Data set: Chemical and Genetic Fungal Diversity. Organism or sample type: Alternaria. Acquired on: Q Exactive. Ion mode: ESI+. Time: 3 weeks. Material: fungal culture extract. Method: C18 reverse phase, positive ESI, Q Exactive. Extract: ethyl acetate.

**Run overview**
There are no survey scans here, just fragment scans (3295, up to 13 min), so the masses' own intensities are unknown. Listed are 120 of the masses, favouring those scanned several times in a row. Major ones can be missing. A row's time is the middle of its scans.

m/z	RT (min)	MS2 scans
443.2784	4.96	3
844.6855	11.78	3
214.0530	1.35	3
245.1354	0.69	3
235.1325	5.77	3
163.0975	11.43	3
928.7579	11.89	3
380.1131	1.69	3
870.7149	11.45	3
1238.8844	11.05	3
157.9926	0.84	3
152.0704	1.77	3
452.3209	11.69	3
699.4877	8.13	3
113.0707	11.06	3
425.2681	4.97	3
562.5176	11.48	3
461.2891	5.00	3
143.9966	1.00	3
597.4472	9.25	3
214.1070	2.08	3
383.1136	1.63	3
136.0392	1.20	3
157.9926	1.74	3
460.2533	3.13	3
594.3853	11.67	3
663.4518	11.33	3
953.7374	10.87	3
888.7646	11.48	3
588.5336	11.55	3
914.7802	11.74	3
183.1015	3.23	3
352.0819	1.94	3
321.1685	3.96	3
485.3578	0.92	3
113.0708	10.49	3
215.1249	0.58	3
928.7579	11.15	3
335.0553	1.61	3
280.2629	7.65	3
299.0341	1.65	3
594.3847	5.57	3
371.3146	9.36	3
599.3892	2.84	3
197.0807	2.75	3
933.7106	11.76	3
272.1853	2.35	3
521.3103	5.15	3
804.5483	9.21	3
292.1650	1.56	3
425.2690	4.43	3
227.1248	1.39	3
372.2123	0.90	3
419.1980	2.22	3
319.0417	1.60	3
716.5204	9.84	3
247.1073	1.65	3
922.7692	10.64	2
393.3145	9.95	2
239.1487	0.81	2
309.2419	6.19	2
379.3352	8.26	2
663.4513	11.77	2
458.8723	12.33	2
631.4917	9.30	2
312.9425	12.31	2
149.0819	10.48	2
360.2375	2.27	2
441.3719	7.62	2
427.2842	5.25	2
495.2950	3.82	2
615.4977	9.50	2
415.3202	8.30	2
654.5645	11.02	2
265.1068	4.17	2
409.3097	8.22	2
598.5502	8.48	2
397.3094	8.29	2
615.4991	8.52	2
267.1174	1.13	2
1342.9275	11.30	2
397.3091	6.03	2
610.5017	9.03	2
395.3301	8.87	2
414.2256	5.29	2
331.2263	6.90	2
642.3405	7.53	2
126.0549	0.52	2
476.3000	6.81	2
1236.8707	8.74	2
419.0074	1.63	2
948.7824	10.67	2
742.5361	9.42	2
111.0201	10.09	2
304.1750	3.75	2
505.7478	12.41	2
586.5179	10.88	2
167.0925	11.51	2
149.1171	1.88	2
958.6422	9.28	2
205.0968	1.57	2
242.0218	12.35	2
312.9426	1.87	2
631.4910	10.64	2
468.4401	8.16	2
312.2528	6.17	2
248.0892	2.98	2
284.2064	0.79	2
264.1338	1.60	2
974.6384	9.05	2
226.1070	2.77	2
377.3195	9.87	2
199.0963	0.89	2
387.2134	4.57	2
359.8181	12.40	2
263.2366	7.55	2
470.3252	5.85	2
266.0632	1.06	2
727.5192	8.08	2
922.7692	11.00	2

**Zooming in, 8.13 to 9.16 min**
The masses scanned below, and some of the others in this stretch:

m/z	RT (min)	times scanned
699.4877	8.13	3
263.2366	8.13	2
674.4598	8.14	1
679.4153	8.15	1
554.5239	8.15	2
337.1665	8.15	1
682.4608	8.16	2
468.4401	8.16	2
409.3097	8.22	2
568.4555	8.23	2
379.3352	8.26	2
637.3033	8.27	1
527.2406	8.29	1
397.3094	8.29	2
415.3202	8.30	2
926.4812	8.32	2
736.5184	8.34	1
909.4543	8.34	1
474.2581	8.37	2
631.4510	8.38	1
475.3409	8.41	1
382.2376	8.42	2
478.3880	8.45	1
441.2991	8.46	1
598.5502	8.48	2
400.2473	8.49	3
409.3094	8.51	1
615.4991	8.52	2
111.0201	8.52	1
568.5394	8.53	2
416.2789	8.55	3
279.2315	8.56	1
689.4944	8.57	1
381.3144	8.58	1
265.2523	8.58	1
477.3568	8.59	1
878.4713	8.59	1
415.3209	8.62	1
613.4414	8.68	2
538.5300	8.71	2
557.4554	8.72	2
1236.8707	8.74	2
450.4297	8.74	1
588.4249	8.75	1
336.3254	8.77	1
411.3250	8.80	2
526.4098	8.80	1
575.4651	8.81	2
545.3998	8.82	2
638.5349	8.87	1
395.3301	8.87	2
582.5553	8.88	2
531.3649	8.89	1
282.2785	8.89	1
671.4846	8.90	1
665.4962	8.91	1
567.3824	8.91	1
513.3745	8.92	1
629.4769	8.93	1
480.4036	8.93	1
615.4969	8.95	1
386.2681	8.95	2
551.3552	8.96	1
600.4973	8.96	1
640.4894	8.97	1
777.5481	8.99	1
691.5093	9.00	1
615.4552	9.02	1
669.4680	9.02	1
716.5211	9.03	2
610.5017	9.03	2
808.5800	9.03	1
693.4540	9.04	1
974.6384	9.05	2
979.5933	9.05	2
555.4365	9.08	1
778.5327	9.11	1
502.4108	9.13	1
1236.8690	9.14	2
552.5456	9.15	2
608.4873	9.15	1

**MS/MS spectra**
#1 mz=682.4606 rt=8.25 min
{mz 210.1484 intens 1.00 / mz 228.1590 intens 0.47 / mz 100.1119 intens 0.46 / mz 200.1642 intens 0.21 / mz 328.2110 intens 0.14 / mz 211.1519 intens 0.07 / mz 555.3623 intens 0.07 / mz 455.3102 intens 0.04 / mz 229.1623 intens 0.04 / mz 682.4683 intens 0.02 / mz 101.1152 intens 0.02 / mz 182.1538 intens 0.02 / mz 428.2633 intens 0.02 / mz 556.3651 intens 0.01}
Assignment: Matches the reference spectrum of Enniatin A. Formula C36H63N3O9, ion [M+H]+, structure CCC(C)C1C(=O)OC(C(C)C)C(=O)N(C)C(C(C)CC)C(=O)OC(C(C)C)C(=O)N(C)C(C(C)CC)C(=O)OC(C(C)C)C(=O)N1C. Regioisomers cannot be ruled out by MS2.
Peaks: 100.1119: C6H14N+; 182.1538: C11H20NO+; 200.1642: C11H22NO2+; 210.1484: C12H20NO2+; 228.1590: C12H22NO3+; 328.2110: C17H30NO5+; 428.2633: C22H38NO7+; 455.3102: C24H43N2O6+; 555.3623: C29H51N2O8+; 682.4683: C36H64N3O9+ (precursor)

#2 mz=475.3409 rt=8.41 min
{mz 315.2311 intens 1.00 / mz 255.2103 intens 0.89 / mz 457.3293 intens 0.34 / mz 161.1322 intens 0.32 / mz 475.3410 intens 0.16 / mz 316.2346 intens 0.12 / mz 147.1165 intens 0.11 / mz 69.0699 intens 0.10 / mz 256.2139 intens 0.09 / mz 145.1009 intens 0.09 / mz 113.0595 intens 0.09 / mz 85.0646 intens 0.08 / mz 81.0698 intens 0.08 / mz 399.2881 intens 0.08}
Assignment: Composition C29H47O5+; not identified further.
Peaks: 69.0699: C5H9+; 81.0698: C6H9+; 85.0646: C5H9O+; 113.0595: C6H9O2+; 145.1009: C11H13+; 147.1165: C11H15+; 161.1322: C12H17+; 255.2103: C19H27+; 315.2311: C21H31O2+; 399.2881: C26H39O3+ loss of C3H8O2; 457.3293: C29H45O4+ loss of H2O; 475.3410: C29H47O5+ (precursor)

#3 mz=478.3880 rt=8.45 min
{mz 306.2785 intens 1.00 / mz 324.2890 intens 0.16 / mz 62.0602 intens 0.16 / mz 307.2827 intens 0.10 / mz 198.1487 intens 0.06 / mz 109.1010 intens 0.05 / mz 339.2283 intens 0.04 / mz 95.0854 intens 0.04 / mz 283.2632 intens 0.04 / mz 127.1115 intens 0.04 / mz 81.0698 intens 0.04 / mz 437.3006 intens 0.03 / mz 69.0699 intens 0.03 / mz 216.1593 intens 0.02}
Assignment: Composition C29H52NO4+; not identified further.
Peaks: 62.0602: C2H8NO+; 95.0854: C7H11+; 109.1010: C8H13+; 198.1487: C11H20NO2+; 283.2632: C18H35O2+; 306.2785: C20H36NO+; 324.2890: C20H38NO2+

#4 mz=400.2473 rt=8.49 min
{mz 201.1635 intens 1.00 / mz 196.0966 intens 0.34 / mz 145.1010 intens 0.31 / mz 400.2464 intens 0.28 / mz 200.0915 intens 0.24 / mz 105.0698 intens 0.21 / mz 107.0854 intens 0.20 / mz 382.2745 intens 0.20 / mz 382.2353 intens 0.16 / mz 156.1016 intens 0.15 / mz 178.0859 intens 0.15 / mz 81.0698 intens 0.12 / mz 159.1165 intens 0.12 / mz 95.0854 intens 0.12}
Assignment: Tentative: Altersetin (C24H33NO4, [M+H]+), CC=CC=CC1C=CC2CC(C)CCC2C1(C)C(O)=C1C(=O)C(C(C)O)N=C1O, or a close isomer. Could also be CC=CC=CC1C=CC2CC(C)CCC2C1(C)C(=O)c1c(O)[nH]c(C(C)O)c1O. (Organoheterocyclic compounds > Pyrrolines).
Peaks: 81.0698: C6H9+; 95.0854: C7H11+; 105.0698: C8H9+; 107.0854: C8H11+; 145.1010: C11H13+; 159.1165: C12H15+; 178.0859: C10H12NO2+; 196.0966: C10H14NO3+; 201.1635: C15H21+; 400.2464: C24H34NO4+ (precursor)

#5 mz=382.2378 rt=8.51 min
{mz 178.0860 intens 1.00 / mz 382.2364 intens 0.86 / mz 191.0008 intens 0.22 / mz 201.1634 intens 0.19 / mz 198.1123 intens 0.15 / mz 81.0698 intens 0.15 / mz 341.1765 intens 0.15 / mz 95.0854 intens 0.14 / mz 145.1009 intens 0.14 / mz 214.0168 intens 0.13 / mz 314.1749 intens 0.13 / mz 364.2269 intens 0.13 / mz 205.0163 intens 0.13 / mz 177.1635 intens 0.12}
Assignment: Composition C24H32NO3+; not identified further.
Peaks: 81.0698: C6H9+; 95.0854: C7H11+; 145.1009: C11H13+; 177.1635: C13H21+; 178.0860: C10H12NO2+; 198.1123: C10H16NO3+; 201.1634: C15H21+; 314.1749: C19H24NO3+ loss of C5H8; 364.2269: C24H30NO2+ loss of H2O; 382.2364: C24H32NO3+ (precursor)

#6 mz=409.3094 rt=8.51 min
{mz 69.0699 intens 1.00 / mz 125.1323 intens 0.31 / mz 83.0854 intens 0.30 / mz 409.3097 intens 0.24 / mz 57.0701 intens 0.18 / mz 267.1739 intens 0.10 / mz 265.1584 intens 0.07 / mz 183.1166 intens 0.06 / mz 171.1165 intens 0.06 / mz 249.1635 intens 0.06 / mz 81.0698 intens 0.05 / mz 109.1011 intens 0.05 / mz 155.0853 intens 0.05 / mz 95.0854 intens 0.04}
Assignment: Composition C28H41O2+; not identified further.
Structure candidates for C28H40O2 [M+H]+, most likely first: 0.08 Tricholimbrin C, Cc1c2c(cc3c1CCC1(C)C3C(=O)CC1C(C)C=CC(C)C(C)C)CCC(O)C2; 0.03 Citreoanthrasteroide A, Cc1c2c(cc3c1C(=O)CC1(C)C3CCC1C(C)C=CC(C)C(C)C)CCC(O)C2; 0.89 other
Peaks: 57.0701: C4H9+; 69.0699: C5H9+; 81.0698: C6H9+; 83.0854: C6H11+; 109.1011: C8H13+; 125.1323: C9H17+; 155.0853: C12H11+; 171.1165: C13H15+; 183.1166: C14H15+; 249.1635: C19H21+; 265.1584: C19H21O+; 267.1739: C19H23O+; 409.3097: C28H41O2+ (precursor)

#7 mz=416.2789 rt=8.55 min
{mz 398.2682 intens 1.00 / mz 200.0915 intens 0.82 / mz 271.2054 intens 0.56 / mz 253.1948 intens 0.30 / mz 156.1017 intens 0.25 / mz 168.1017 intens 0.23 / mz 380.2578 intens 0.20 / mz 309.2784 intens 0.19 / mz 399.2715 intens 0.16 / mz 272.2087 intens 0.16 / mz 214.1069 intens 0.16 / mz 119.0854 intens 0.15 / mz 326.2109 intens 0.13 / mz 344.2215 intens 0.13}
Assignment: C25H38NO4+; most likely C25H37NO4 as [M+H]+. No structure assigned.
Structure candidates for C25H37NO4 [M+H]+, most likely first: 0.35 CC1CC(C)C2C(C=CC(C3(C)OC3C)C2C(=O)C2=C(O)C(C(C)C)N(C)C2=O)C1; 0.65 other
Peaks: 119.0854: C9H11+; 156.1017: C8H14NO2+; 168.1017: C9H14NO2+; 200.0915: C9H14NO4+; 214.1069: C10H16NO4+; 253.1948: C19H25+; 271.2054: C19H27O+; 326.2109: C21H28NO2+ loss of C4H10O2; 344.2215: C21H30NO3+ loss of C4H8O; 380.2578: C25H34NO2+ loss of 2 H2O; 398.2682: C25H36NO3+ loss of H2O

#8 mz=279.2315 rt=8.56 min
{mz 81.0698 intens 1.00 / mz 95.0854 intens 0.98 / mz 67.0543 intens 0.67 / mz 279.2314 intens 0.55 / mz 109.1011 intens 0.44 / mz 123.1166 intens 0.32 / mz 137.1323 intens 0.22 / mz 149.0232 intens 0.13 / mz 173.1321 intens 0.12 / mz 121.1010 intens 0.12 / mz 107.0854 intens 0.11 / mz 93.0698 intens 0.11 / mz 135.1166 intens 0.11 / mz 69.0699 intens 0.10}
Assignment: Composition C18H31O2+; not identified further. Class: Fatty Acyls.
Peaks: 67.0543: C5H7+; 69.0699: C5H9+; 81.0698: C6H9+; 93.0698: C7H9+; 95.0854: C7H11+; 107.0854: C8H11+; 109.1011: C8H13+; 121.1010: C9H13+; 123.1166: C9H15+; 135.1166: C10H15+; 137.1323: C10H17+; 279.2314: C18H31O2+ (precursor)

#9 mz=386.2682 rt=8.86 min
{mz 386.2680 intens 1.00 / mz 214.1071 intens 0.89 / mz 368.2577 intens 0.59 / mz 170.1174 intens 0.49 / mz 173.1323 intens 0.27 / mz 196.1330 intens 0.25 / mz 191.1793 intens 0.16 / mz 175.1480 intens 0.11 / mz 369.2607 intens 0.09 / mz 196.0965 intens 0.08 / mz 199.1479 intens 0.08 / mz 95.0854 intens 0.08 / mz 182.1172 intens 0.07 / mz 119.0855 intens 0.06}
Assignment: C24H36NO3+; most likely C24H35NO3 as [M+H]+. No structure assigned.
Peaks: 95.0854: C7H11+; 119.0855: C9H11+; 170.1174: C9H16NO2+; 173.1323: C13H17+; 175.1480: C13H19+; 182.1172: C10H16NO2+; 191.1793: C14H23+; 196.0965: C10H14NO3+; 196.1330: C11H18NO2+; 199.1479: C15H19+; 368.2577: C24H34NO2+ loss of H2O; 386.2680: C24H36NO3+ (precursor)

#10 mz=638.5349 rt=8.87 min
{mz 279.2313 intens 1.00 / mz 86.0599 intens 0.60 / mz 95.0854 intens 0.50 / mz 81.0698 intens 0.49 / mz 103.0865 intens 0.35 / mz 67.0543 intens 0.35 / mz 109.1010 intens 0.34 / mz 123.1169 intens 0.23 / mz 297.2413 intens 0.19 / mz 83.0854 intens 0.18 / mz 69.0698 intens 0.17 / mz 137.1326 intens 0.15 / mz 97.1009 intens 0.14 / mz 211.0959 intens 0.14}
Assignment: Tentative composition C38H72NO6+. This scan alone may not settle the call.
Structure candidates, most likely first: 0.24 CCCCCCCCCCCCCCCCCC(=O)OCC1(CC)COC2(CC(C)(CC)N(OC(C)=O)C(C)(CC)C2C)OC1 as [M+H]+; 0.03 CCCCCCCCCCCCC(O)C1CCC(C2CC(CCCCCCCCCCCCC3=CC(C)OC3=O)OCO2)O1 as [M+NH4]+; 0.73 other
Peaks: 67.0543: C5H7+; 69.0698: C5H9+; 81.0698: C6H9+; 83.0854: C6H11+; 86.0599: C4H8NO+; 95.0854: C7H11+; 97.1009: C7H13+; 109.1010: C8H13+; 123.1169: C9H15+; 137.1326: C10H17+; 211.0959: C11H15O4+; 279.2313: C18H31O2+; 297.2413: C18H33O3+

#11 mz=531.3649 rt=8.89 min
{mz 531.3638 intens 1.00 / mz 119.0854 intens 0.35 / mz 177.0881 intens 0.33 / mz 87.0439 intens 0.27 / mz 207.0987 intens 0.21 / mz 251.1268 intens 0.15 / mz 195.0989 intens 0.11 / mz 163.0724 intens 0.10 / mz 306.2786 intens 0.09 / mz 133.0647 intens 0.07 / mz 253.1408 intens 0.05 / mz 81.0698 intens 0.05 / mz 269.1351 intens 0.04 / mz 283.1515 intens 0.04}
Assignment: Tentative composition C30H52NaO6+.
Peaks: 81.0698: C6H9+; 87.0439: C4H7O2+; 119.0854: C9H11+; 133.0647: C9H9O+; 163.0724: C8H12NaO2+; 177.0881: C9H14NaO2+; 195.0989: C9H16NaO3+; 207.0987: C10H16NaO3+; 251.1268: C14H19O4+; 253.1408: C12H22NaO4+; 269.1351: C12H22NaO5+; 283.1515: C13H24NaO5+; 531.3638: C30H52NaO6+ (precursor)

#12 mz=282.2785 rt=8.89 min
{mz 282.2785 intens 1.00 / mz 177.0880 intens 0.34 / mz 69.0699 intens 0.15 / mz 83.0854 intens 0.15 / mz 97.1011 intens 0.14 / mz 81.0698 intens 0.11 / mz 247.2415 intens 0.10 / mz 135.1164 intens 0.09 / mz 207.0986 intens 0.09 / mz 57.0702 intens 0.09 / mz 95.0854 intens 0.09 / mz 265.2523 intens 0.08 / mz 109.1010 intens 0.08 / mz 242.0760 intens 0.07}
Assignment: Composition C18H36NO+; not identified further.
Peaks: 57.0702: C4H9+; 69.0699: C5H9+; 81.0698: C6H9+; 83.0854: C6H11+; 95.0854: C7H11+; 97.1011: C7H13+; 109.1010: C8H13+; 135.1164: C10H15+; 247.2415: C18H31+ loss of H2O + NH3; 265.2523: C18H33O+ loss of NH3; 282.2785: C18H36NO+ (precursor)

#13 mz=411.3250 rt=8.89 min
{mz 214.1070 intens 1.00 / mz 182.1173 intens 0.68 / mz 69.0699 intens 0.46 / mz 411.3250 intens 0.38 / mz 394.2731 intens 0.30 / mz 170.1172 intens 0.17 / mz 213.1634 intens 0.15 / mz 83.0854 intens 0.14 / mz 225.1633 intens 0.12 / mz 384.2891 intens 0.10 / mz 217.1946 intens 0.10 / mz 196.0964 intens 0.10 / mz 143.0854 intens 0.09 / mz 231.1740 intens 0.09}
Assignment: Composition C28H43O2+; not identified further. This scan alone may not settle the call. Much of the strong signal is not assigned to this ion.

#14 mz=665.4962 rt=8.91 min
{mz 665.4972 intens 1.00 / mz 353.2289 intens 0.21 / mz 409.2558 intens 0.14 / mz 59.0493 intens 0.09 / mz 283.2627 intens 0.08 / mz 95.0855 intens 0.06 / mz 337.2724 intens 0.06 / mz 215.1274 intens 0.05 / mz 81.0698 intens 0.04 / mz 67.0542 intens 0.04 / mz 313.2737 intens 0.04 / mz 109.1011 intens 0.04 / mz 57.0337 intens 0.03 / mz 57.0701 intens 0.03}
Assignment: Tentative composition C37H70NaO8+.
Peaks: 57.0337: C3H5O+; 57.0701: C4H9+; 59.0493: C3H7O+; 67.0542: C5H7+; 81.0698: C6H9+; 95.0855: C7H11+; 109.1011: C8H13+; 215.1274: C11H19O4+; 283.2627: C18H35O2+; 313.2737: C19H37O3+; 337.2724: C21H37O3+; 353.2289: C18H34NaO5+; 409.2558: C21H38NaO6+; 665.4972: C37H70NaO8+ (precursor)

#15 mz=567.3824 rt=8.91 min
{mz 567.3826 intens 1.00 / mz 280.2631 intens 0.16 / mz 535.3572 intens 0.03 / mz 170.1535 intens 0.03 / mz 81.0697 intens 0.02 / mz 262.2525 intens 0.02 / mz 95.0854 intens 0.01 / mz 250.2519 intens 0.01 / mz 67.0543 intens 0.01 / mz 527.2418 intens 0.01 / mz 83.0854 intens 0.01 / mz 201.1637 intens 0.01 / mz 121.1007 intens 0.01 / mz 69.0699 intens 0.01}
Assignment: Neutral losses: CH4O to 535.3572. Fragments with one fitting formula: 170.1535 C10H20NO+, 121.1007 C9H13+, 95.0854 C7H11+, 83.0854 C6H11+, 81.0697 C6H9+, 69.0699 C5H9+, 67.0543 C5H7+.

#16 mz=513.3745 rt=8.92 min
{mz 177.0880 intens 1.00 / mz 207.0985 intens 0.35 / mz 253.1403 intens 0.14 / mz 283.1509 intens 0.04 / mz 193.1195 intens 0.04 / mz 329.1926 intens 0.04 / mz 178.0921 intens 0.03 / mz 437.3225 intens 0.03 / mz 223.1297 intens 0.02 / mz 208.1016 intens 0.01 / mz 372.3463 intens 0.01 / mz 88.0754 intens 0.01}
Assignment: Ranked ion formulas (unconfirmed): C27H54NaO7+, score 0.24.

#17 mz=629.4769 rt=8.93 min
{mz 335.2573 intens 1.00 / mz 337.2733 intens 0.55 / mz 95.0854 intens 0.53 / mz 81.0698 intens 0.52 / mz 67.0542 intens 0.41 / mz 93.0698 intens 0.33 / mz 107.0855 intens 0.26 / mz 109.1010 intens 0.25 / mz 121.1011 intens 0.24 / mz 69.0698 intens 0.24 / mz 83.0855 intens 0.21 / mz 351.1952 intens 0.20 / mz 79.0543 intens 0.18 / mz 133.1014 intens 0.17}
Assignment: Tentative composition C39H65O6+.
Peaks: 67.0542: C5H7+; 69.0698: C5H9+; 79.0543: C6H7+; 81.0698: C6H9+; 83.0855: C6H11+; 93.0698: C7H9+; 95.0854: C7H11+; 107.0855: C8H11+; 109.1010: C8H13+; 121.1011: C9H13+; 133.1014: C10H13+; 335.2573: C21H35O3+; 337.2733: C21H37O3+

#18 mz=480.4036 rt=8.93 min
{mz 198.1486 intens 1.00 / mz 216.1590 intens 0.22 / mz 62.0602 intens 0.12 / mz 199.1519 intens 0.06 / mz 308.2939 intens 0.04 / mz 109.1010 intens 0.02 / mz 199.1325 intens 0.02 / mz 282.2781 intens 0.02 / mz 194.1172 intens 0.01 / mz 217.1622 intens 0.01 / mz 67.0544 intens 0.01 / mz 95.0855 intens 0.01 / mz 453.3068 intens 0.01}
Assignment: Tentative composition C29H54NO4+.
Peaks: 62.0602: C2H8NO+; 198.1486: C11H20NO2+; 216.1590: C11H22NO3+; 308.2939: C20H38NO+

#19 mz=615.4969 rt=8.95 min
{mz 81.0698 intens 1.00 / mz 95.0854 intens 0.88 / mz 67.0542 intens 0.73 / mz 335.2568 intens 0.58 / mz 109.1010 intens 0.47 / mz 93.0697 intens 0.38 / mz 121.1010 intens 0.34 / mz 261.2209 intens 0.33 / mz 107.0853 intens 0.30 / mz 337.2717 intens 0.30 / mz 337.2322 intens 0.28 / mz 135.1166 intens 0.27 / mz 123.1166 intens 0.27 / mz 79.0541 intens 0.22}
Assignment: Composition C39H67O5+; not identified further.
Peaks: 67.0542: C5H7+; 79.0541: C6H7+; 81.0698: C6H9+; 93.0697: C7H9+; 95.0854: C7H11+; 107.0853: C8H11+; 109.1010: C8H13+; 121.1010: C9H13+; 123.1166: C9H15+; 135.1166: C10H15+; 261.2209: C18H29O+; 335.2568: C21H35O3+

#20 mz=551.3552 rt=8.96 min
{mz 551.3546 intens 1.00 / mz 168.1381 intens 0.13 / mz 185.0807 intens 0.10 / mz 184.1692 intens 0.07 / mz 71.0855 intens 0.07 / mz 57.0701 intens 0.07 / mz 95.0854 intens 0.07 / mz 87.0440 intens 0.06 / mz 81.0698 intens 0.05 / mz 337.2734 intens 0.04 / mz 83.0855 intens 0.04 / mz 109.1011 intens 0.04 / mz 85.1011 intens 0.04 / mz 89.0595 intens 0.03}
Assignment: C29H52NaO8+; most likely C29H52O8 as [M+Na]+. No structure assigned. This scan alone may not settle the call.
Structure candidates for C29H52O8 [M+Na]+, most likely first: 0.13 CCCCCCC(C)(C)c1ccc(OCCOCCOCCOCCOCCOCCOCCO)cc1; 0.87 other
Peaks: 57.0701: C4H9+; 71.0855: C5H11+; 81.0698: C6H9+; 83.0855: C6H11+; 85.1011: C6H13+; 87.0440: C4H7O2+; 95.0854: C7H11+; 109.1011: C8H13+; 185.0807: C9H13O4+; 337.2734: C21H37O3+; 551.3546: C29H52NaO8+ (precursor)

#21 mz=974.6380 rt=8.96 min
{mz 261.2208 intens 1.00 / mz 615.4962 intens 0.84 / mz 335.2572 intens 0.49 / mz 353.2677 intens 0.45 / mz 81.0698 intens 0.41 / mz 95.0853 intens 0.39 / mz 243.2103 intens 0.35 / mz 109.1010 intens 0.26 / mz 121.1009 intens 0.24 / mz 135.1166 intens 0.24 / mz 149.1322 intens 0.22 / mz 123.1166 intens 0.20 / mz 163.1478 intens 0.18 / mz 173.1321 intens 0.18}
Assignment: Fragments with one fitting formula: 173.1321 C13H17+, 163.1478 C12H19+, 149.1322 C11H17+, 135.1166 C10H15+, 123.1166 C9H15+, 121.1009 C9H13+, 109.1010 C8H13+, 95.0853 C7H11+, 81.0698 C6H9+.

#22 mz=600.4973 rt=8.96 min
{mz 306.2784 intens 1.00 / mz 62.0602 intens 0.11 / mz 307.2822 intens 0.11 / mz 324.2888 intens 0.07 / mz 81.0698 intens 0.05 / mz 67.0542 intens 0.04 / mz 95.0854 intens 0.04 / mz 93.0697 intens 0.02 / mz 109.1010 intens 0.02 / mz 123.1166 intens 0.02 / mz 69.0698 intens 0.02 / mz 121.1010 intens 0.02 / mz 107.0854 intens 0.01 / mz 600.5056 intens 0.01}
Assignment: Composition C38H66NO4+; not identified further. This scan alone may not settle the call.
Peaks: 62.0602: C2H8NO+; 67.0542: C5H7+; 81.0698: C6H9+; 306.2784: C20H36NO+; 324.2888: C20H38NO2+

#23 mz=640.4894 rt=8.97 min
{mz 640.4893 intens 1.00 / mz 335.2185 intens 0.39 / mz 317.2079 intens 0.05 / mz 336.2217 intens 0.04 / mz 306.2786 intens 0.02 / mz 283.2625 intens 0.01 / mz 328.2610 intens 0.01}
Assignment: Tentative composition C38H67NNaO5+.
Peaks: 306.2786: C20H36NO+; 317.2079: C18H30NaO3+; 335.2185: C18H32NaO4+; 640.4893: C38H67NNaO5+ (precursor)

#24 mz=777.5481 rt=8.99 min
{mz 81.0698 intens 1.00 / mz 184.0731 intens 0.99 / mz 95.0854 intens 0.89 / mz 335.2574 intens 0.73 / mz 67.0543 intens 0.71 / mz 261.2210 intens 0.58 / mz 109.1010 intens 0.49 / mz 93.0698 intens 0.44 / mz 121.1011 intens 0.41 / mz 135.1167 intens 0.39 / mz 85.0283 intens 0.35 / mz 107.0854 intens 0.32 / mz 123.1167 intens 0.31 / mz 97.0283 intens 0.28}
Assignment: Fragments with one fitting formula: 135.1167 C10H15+, 123.1167 C9H15+, 121.1011 C9H13+, 109.1010 C8H13+, 107.0854 C8H11+, 97.0283 C5H5O2+, 95.0854 C7H11+, 93.0698 C7H9+, 85.0283 C4H5O2+, 81.0698 C6H9+, 67.0543 C5H7+.

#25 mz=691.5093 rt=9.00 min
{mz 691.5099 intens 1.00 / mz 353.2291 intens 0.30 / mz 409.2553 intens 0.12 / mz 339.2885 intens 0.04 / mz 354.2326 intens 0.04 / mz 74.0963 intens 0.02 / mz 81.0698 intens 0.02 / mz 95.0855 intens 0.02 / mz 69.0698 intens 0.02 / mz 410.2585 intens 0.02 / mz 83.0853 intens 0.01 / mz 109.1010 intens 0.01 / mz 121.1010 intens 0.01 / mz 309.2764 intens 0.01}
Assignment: Ranked ion formulas (unconfirmed): C39H72NaO8+, score 0.14. Fragments with one fitting formula: 95.0855 C7H11+, 81.0698 C6H9+, 74.0963 C4H12N+, 69.0698 C5H9+.

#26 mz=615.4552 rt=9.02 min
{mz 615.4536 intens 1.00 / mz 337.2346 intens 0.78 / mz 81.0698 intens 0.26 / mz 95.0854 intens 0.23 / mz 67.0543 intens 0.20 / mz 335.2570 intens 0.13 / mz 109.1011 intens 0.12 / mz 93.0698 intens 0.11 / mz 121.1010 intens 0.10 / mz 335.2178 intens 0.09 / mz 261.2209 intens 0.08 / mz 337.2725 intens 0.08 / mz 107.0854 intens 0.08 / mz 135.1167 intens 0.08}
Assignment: Fragments with one fitting formula: 135.1167 C10H15+, 121.1010 C9H13+, 109.1011 C8H13+, 107.0854 C8H11+, 95.0854 C7H11+, 93.0698 C7H9+, 81.0698 C6H9+, 67.0543 C5H7+.

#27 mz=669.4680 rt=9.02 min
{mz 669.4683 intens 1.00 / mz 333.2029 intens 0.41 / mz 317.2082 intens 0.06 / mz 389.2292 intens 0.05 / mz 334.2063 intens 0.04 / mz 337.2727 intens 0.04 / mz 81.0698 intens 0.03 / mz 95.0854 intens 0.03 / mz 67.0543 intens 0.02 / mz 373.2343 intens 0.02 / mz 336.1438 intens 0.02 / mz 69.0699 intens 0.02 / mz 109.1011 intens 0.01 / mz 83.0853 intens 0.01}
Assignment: Tentative composition C39H66NaO7+.
Peaks: 67.0543: C5H7+; 69.0699: C5H9+; 81.0698: C6H9+; 95.0854: C7H11+; 317.2082: C18H30NaO3+; 333.2029: C18H30NaO4+; 337.2727: C21H37O3+; 373.2343: C21H34NaO4+; 389.2292: C21H34NaO5+; 669.4683: C39H66NaO7+ (precursor)

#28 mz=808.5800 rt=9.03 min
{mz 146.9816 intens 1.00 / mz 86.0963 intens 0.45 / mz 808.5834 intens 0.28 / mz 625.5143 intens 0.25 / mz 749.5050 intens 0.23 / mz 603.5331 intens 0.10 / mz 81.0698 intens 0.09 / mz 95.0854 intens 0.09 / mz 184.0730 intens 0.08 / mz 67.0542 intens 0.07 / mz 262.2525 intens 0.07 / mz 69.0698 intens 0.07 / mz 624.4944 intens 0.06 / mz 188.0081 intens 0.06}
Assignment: Tentative composition C44H84NNaO8P+. Class: Glycerophospholipids.
Peaks: 67.0542: C5H7+; 69.0698: C5H9+; 81.0698: C6H9+; 86.0963: C5H12N+; 95.0854: C7H11+; 146.9816: C2H5NaO4P+; 188.0081: C4H8NNaO4P+; 262.2525: C18H32N+; 808.5834: C44H84NNaO8P+ (precursor)

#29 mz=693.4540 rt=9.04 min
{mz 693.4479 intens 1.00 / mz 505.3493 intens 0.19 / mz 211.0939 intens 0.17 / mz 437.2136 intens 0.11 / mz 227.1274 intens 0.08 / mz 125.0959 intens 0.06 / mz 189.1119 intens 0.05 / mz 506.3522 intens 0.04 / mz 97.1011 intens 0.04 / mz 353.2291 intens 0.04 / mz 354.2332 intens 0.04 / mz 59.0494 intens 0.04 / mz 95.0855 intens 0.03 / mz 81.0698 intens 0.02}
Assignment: Fragments with one fitting formula: 125.0959 C8H13O+, 97.1011 C7H13+, 95.0855 C7H11+, 81.0698 C6H9+, 59.0494 C3H7O+.

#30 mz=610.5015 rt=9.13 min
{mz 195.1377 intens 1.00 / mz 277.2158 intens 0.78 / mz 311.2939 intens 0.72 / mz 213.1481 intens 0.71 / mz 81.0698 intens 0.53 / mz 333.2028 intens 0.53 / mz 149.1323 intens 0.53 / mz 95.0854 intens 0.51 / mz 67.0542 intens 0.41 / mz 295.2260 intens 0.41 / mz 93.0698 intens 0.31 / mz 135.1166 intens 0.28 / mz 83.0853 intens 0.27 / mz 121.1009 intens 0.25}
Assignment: C36H68NO6+; most likely C36H64O6 as [M+NH4]+. No structure assigned.
Peaks: 67.0542: C5H7+; 81.0698: C6H9+; 83.0853: C6H11+; 93.0698: C7H9+; 95.0854: C7H11+; 121.1009: C9H13+; 135.1166: C10H15+; 149.1323: C11H17+; 195.1377: C12H19O2+; 213.1481: C12H21O3+; 277.2158: C18H29O2+; 295.2260: C18H31O3+; 311.2939: C20H39O2+

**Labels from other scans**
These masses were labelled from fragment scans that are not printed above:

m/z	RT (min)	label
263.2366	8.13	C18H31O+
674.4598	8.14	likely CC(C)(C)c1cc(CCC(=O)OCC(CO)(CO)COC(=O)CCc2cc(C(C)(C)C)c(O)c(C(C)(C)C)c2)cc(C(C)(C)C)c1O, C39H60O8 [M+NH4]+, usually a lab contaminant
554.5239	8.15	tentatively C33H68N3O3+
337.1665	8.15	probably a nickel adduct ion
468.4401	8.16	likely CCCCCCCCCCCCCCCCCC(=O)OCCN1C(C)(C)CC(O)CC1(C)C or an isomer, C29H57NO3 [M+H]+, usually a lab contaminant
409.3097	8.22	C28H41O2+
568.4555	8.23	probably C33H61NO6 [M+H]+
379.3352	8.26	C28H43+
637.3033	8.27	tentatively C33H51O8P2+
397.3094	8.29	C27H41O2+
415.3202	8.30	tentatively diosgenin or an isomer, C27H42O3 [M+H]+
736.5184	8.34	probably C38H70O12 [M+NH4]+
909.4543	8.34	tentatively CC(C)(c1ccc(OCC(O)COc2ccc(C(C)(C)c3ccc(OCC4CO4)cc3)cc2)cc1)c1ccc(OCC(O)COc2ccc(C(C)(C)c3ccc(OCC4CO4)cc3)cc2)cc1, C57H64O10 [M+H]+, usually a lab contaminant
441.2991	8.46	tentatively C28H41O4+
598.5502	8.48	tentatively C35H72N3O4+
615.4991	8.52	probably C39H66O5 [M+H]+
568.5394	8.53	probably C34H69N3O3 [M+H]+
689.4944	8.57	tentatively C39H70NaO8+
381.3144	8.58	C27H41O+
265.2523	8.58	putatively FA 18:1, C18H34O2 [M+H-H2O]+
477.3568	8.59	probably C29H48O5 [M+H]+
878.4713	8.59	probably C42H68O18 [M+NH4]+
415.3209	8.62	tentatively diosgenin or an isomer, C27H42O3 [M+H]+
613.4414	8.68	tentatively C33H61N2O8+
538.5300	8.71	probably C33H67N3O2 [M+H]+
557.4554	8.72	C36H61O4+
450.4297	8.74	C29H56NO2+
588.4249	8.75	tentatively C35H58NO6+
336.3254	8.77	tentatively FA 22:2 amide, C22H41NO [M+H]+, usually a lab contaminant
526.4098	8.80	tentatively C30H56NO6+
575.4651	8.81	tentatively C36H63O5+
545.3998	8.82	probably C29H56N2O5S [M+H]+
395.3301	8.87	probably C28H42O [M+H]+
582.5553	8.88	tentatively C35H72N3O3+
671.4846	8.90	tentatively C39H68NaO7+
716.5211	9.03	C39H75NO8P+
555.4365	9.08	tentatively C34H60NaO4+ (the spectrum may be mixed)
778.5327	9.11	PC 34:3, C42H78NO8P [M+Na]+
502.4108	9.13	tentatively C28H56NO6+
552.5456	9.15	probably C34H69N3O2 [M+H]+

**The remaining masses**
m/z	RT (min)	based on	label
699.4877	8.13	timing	probably [M+NH4]+ of the molecule that gives 682.4608 (putatively Enniatin A or an isomer)
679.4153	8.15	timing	probably [M+Na]+ of the molecule that gives 674.4598 (C39H60O8), usually a lab contaminant
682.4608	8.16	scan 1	putatively Enniatin A or an isomer, C36H63N3O9 [M+H]+
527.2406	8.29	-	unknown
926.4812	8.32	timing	probably [M+NH4]+ of the molecule that gives 909.4543 (C57H64O10), usually a lab contaminant
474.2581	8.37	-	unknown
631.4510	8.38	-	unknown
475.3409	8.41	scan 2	C29H47O5+
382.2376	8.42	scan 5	C24H32NO3+
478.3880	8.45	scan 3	C29H52NO4+
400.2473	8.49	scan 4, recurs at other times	tentatively Altersetin or an isomer, C24H33NO4 [M+H]+ (perhaps background, or a peak's tail)
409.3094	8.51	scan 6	C28H41O2+
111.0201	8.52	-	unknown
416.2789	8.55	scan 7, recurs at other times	probably C25H37NO4 [M+H]+ (perhaps background, or a peak's tail)
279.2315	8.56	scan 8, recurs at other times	C18H31O2+ (perhaps background, or a peak's tail)
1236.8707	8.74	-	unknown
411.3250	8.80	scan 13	probably C28H43O2+ (the spectrum may be mixed)
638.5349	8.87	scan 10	tentatively C38H72NO6+
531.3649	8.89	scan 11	tentatively C30H52NaO6+
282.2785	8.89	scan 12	C18H36NO+
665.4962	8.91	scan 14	tentatively C37H70NaO8+
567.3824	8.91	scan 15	unknown
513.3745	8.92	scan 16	unknown
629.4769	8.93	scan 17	tentatively C39H65O6+
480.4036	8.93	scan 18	tentatively C29H54NO4+
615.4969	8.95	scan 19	C39H67O5+
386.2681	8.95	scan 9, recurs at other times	probably C24H35NO3 [M+H]+ (perhaps background, or a peak's tail)
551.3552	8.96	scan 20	probably C29H52O8 [M+Na]+
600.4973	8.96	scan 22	probably C38H66NO4+
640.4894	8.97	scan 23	tentatively C38H67NNaO5+
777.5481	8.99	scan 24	unknown
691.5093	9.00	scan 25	unknown
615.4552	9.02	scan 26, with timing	probably [M+Na]+ of the molecule that gives 610.5017 (C36H64O6)
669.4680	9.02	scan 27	tentatively C39H66NaO7+
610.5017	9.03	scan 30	probably C36H64O6 [M+NH4]+
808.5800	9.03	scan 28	tentatively C44H84NNaO8P+
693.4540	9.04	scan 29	unknown
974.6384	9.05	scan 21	unknown
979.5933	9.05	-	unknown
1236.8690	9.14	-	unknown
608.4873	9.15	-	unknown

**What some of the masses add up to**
- At 8.14 min, 2 masses probably come from one molecule, likely CC(C)(C)c1cc(CCC(=O)OCC(CO)(CO)COC(=O)CCc2cc(C(C)(C)C)c(O)c(C(C)(C)C)c2)cc(C(C)(C)C)c1O (C39H60O8), usually a lab contaminant: 674.4598 [M+NH4]+ and 679.4153 [M+Na]+.
- At 8.16 min, 2 masses probably come from one molecule, putatively Enniatin A or an isomer (C36H63N3O9): 682.4608 [M+H]+ and 699.4877 [M+NH4]+.
- At 8.34 min, 2 masses probably come from one molecule, tentatively CC(C)(c1ccc(OCC(O)COc2ccc(C(C)(C)c3ccc(OCC4CO4)cc3)cc2)cc1)c1ccc(OCC(O)COc2ccc(C(C)(C)c3ccc(OCC4CO4)cc3)cc2)cc1 (C57H64O10), usually a lab contaminant: 909.4543 [M+H]+ and 926.4812 [M+NH4]+.
- At 9.03 min, 2 masses probably come from one molecule, C36H64O6: 610.5017 [M+NH4]+ and 615.4552 [M+Na]+.